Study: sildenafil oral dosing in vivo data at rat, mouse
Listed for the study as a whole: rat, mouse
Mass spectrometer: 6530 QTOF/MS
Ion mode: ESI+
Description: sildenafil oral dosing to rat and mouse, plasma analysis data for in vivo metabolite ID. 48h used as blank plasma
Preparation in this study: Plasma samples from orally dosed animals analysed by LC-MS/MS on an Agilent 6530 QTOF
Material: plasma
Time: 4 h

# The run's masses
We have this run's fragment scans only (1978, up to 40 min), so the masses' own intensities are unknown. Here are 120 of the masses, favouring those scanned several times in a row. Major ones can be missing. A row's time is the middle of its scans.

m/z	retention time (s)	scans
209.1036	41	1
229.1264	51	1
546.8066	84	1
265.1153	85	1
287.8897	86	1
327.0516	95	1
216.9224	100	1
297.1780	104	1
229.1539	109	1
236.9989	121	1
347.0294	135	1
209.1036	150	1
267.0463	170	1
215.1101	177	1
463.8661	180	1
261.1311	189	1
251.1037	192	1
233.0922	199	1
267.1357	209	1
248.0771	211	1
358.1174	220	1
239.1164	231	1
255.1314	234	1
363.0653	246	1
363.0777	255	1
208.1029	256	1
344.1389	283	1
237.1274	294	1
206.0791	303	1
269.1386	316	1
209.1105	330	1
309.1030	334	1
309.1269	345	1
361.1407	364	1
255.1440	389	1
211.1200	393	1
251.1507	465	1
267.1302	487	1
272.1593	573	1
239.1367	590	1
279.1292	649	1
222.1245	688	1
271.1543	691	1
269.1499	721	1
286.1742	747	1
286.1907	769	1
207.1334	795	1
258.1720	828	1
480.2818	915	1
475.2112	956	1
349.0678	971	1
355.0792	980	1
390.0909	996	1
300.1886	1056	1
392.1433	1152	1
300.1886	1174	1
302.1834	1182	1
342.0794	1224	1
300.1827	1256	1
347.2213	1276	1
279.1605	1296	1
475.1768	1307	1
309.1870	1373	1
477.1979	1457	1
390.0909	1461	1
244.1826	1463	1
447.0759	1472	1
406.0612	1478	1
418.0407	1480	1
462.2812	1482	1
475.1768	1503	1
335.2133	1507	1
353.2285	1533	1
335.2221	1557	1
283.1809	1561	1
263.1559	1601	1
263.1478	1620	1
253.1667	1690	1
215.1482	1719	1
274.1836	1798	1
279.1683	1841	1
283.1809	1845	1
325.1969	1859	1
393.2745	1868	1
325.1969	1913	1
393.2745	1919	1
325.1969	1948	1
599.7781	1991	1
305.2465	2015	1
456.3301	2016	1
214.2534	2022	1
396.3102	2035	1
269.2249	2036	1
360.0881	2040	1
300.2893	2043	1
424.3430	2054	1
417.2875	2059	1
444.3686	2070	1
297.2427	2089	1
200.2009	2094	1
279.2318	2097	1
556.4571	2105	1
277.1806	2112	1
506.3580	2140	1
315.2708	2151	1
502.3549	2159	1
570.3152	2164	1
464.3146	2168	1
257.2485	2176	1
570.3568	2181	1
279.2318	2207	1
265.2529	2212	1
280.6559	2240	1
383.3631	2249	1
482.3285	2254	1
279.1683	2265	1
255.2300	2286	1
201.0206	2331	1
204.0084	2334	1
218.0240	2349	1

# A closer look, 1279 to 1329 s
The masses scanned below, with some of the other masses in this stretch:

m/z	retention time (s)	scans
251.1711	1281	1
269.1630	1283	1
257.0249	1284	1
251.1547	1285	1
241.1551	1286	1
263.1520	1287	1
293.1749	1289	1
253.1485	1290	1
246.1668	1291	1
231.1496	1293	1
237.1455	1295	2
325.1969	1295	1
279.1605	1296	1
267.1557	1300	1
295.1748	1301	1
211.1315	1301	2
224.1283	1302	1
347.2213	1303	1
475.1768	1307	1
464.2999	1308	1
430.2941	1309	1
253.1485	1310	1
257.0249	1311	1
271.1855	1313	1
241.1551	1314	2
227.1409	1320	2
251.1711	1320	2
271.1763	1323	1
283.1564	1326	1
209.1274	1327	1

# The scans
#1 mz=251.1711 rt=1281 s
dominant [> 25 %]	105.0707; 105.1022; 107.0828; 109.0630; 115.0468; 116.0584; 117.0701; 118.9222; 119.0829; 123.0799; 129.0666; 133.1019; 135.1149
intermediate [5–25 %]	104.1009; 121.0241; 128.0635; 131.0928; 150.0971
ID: By mass alone: 105.1022 C4H13N2O+. No formula scored well. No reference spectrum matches.

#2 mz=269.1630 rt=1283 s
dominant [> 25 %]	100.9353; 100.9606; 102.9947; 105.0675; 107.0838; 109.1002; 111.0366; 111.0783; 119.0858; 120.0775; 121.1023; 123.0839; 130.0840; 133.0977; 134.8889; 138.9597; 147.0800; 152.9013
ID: By mass alone: 119.0858 C9H11+. No formula scored well. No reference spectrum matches.

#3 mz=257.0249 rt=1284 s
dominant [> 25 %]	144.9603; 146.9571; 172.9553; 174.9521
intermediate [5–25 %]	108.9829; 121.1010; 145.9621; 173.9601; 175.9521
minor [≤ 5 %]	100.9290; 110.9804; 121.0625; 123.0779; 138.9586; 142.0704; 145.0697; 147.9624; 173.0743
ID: Reads as inorganic or metal-containing ion.

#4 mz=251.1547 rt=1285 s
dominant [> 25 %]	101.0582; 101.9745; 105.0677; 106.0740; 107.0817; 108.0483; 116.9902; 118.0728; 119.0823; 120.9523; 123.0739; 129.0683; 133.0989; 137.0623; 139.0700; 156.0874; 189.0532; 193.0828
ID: By mass alone: 107.0817 C3H11N2O2+. No formula scored well. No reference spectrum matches.

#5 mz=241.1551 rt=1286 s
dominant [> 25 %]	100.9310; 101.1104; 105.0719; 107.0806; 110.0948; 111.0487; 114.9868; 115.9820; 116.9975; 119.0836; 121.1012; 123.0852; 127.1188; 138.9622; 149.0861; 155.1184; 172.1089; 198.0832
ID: Tentative composition C12H21N2O3+. This scan alone may not settle the call. Much of the strong signal is not assigned to this ion.

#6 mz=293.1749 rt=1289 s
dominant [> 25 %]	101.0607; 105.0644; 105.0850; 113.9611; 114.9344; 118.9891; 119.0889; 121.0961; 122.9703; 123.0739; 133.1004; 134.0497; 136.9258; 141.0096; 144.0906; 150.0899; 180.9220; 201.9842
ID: Tentative composition C17H25O4+. Much of the strong signal is not assigned to this ion.

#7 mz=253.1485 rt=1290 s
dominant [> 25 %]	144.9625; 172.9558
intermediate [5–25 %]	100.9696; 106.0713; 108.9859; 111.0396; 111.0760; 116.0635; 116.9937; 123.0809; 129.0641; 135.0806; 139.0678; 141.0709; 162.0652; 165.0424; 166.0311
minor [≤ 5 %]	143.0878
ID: No formula scored well. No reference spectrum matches.

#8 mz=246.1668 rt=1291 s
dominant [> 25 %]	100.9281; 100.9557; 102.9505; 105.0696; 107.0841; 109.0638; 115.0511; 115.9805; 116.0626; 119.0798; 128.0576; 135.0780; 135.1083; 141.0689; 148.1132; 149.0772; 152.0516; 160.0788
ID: No formula scored well. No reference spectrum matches.

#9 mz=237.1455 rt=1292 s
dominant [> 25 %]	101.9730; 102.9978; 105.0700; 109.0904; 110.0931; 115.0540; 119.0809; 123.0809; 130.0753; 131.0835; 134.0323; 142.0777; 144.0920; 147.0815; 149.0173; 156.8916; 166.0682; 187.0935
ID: No formula scored well. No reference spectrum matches.

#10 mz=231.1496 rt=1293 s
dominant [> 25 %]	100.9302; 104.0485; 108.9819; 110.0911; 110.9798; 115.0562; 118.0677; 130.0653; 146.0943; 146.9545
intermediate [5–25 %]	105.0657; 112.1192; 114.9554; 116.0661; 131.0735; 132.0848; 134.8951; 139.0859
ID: By mass alone: 130.0653 C9H8N+. No formula scored well. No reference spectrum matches.

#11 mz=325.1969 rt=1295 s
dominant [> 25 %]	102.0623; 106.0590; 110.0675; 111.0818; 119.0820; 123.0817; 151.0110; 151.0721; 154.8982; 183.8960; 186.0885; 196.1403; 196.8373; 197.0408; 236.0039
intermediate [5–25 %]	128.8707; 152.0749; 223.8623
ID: By mass alone: 119.0820 C4H11N2O2+. No formula scored well. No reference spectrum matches.

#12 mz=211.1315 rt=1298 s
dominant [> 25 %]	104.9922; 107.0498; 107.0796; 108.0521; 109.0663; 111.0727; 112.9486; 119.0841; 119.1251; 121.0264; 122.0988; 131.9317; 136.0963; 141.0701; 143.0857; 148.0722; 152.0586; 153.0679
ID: Mass differences fit C3H9N to 152.0586. No formula scored well. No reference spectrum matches.

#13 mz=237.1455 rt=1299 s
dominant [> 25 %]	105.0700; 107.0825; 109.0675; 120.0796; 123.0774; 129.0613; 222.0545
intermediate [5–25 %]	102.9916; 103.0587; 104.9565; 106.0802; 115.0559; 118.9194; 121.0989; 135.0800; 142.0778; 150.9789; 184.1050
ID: No formula scored well. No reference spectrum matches.

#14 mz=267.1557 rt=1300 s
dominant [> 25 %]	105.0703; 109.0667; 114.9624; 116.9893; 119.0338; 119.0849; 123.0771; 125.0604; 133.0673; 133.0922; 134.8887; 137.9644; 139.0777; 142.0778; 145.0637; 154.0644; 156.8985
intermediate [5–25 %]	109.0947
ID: By mass alone: 119.0338 C4H7O4+. No formula scored well. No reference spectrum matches.

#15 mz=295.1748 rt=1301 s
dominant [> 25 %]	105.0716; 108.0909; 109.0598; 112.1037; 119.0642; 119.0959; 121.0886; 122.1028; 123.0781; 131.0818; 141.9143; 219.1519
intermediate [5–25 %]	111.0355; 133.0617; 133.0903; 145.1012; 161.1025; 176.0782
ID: By mass alone: 131.0818 C5H11N2O2+. No formula scored well. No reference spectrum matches.

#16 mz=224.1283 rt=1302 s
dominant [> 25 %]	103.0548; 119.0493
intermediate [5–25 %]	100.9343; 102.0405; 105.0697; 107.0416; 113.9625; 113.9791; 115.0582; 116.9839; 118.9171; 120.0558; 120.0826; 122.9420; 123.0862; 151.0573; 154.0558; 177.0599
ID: Tentative composition C12H18NO3+.

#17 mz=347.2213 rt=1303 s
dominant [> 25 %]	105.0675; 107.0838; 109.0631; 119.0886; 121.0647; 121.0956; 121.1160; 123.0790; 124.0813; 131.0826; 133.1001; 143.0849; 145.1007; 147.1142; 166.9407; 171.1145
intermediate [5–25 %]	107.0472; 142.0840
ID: Tentative composition C21H31O4+. Much of the strong signal is not assigned to this ion.

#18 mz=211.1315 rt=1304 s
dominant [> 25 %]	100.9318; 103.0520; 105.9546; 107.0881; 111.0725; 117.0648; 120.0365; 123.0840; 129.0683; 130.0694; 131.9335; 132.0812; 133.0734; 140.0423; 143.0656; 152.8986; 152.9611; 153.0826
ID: No formula scored well. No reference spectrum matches.

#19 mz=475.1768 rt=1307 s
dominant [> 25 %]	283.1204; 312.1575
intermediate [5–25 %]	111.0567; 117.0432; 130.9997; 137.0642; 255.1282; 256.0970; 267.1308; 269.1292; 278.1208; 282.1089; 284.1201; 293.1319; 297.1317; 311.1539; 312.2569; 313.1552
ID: C21H27N6O5S+; most likely C21H26N6O5S as [M+H]+. No structure assigned.
Peaks: 313.1552 C18H21N2O3+; 311.1539 C14H23N4O2S+; 293.1319 C15H21N2O2S+; 284.1201 C13H20N2O3S+•; 282.1089 C12H16N3O5+; 278.1208 C15H20NO2S+; 269.1292 C16H17N2O2+; 255.1282 C11H19N4OS+
Ranked candidates for C21H26N6O5S [M+H]+: CCCc1nc(C)c2c(=O)[nH]c(-c3cc(S(=O)(=O)N4CCNC(=O)C4)ccc3OCC)nn12, p=0.43; something else, p=0.57

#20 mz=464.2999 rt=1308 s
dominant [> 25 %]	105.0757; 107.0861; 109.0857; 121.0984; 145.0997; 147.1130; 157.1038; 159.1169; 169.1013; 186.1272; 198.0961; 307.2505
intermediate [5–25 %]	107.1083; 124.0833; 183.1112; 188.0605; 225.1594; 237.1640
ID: The ion is C26H42NO6+. This scan alone may not settle the call.

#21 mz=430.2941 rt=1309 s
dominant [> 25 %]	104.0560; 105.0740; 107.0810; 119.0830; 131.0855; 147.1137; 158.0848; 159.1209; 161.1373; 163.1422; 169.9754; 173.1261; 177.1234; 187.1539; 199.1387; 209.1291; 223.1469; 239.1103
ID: Tentative composition C26H40NO4+. This scan alone may not settle the call. Much of the strong signal is not assigned to this ion.

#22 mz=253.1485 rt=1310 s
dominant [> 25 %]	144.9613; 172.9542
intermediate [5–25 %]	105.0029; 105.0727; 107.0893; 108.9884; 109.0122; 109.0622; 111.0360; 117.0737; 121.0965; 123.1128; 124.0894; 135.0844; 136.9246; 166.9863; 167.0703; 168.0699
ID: Mass differences fit C6H10O4 to 107.0893. No formula scored well. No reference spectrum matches.

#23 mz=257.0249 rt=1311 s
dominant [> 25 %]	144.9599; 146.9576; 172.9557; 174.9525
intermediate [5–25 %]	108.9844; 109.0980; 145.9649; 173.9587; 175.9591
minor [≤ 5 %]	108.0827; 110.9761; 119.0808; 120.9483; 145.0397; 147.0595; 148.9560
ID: Reads as inorganic or metal-containing ion.

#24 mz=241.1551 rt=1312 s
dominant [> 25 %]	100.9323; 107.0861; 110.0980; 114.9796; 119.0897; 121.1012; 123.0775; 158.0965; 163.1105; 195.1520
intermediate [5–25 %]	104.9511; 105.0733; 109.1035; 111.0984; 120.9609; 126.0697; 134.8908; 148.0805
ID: Tentative composition C12H21N2O3+. This scan alone may not settle the call. Much of the strong signal is not assigned to this ion.

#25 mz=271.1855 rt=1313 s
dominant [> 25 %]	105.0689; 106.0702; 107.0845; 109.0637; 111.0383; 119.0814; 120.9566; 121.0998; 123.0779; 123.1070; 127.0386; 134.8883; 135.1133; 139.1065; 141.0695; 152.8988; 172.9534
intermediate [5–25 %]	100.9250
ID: By mass alone: 135.1133 C5H15N2O2+. No formula scored well. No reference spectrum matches.

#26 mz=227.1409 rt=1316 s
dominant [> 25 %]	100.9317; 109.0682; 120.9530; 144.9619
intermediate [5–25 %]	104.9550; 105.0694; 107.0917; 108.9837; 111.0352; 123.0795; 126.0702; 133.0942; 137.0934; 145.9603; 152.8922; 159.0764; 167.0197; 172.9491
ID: By mass alone: 159.0764 C6H11N2O3+. No formula scored well. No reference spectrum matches.

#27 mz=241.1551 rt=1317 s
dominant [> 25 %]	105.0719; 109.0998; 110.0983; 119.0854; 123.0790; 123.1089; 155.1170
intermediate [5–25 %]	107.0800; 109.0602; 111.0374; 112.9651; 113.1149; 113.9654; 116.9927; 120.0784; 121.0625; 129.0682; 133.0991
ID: Tentative composition C12H21N2O3+. This scan alone may not settle the call. Much of the strong signal is not assigned to this ion.

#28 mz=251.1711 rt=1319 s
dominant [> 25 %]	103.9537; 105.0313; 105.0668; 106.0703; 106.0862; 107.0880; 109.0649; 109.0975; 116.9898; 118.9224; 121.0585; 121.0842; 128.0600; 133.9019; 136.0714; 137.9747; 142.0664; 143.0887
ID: By mass alone: 106.0862 C4H12NO2+. No formula scored well. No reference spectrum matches.

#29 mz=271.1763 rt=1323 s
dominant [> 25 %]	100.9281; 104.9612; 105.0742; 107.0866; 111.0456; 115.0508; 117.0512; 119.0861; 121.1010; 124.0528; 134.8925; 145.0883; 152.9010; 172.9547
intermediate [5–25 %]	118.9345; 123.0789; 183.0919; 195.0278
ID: By mass alone: 121.1010 C9H13+. No formula scored well. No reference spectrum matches.

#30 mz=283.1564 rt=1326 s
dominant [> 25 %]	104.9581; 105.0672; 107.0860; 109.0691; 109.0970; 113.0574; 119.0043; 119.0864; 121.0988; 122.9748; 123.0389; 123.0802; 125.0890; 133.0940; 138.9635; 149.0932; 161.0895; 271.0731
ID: By mass alone: 107.0860 C8H11+. No formula scored well. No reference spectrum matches.

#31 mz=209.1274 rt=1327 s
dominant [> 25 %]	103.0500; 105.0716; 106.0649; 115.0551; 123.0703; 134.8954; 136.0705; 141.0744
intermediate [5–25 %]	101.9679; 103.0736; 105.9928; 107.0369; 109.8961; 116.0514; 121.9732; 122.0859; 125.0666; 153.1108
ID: By mass alone: 106.0649 C7H8N+, 103.0500 C3H7N2O2+. No formula scored well. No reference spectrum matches.

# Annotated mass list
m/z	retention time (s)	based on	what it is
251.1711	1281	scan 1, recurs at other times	unknown (perhaps background, or a peak's tail)
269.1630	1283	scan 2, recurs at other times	unknown (perhaps background, or a peak's tail)
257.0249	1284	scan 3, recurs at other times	probably an inorganic or metal-containing ion (perhaps background, or a peak's tail)
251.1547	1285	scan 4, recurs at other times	unknown (perhaps background, or a peak's tail)
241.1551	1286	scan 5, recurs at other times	tentatively C12H21N2O3+ (the spectrum may be mixed) (perhaps background, or a peak's tail)
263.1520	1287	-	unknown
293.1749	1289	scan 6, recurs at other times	tentatively C17H25O4+ (the spectrum may be mixed) (perhaps background, or a peak's tail)
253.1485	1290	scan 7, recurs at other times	unknown (perhaps background, or a peak's tail)
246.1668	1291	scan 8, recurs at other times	unknown (perhaps background, or a peak's tail)
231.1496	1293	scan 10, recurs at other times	unknown (perhaps background, or a peak's tail)
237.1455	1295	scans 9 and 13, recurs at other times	unknown (perhaps background, or a peak's tail)
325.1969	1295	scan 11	unknown
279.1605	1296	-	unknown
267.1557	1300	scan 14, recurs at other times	unknown (perhaps background, or a peak's tail)
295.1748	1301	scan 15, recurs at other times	unknown (perhaps background, or a peak's tail)
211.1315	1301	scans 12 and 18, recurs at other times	unknown (perhaps background, or a peak's tail)
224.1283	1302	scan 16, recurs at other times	tentatively C12H18NO3+ (perhaps background, or a peak's tail)
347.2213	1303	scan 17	tentatively C21H31O4+ (the spectrum may be mixed)
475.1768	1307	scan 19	probably C21H26N6O5S [M+H]+
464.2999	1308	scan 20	probably C26H42NO6+
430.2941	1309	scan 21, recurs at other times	tentatively C26H40NO4+ (the spectrum may be mixed) (perhaps background, or a peak's tail)
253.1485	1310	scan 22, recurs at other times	unknown (perhaps background, or a peak's tail)
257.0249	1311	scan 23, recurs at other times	probably an inorganic or metal-containing ion (perhaps background, or a peak's tail)
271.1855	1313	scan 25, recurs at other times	unknown (perhaps background, or a peak's tail)
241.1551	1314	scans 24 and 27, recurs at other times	tentatively C12H21N2O3+ (the spectrum may be mixed) (perhaps background, or a peak's tail)
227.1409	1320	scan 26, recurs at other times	unknown (perhaps background, or a peak's tail)
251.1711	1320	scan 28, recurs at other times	unknown (perhaps background, or a peak's tail)
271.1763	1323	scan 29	unknown
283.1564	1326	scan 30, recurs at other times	unknown (perhaps background, or a peak's tail)
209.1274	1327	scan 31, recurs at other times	unknown (perhaps background, or a peak's tail)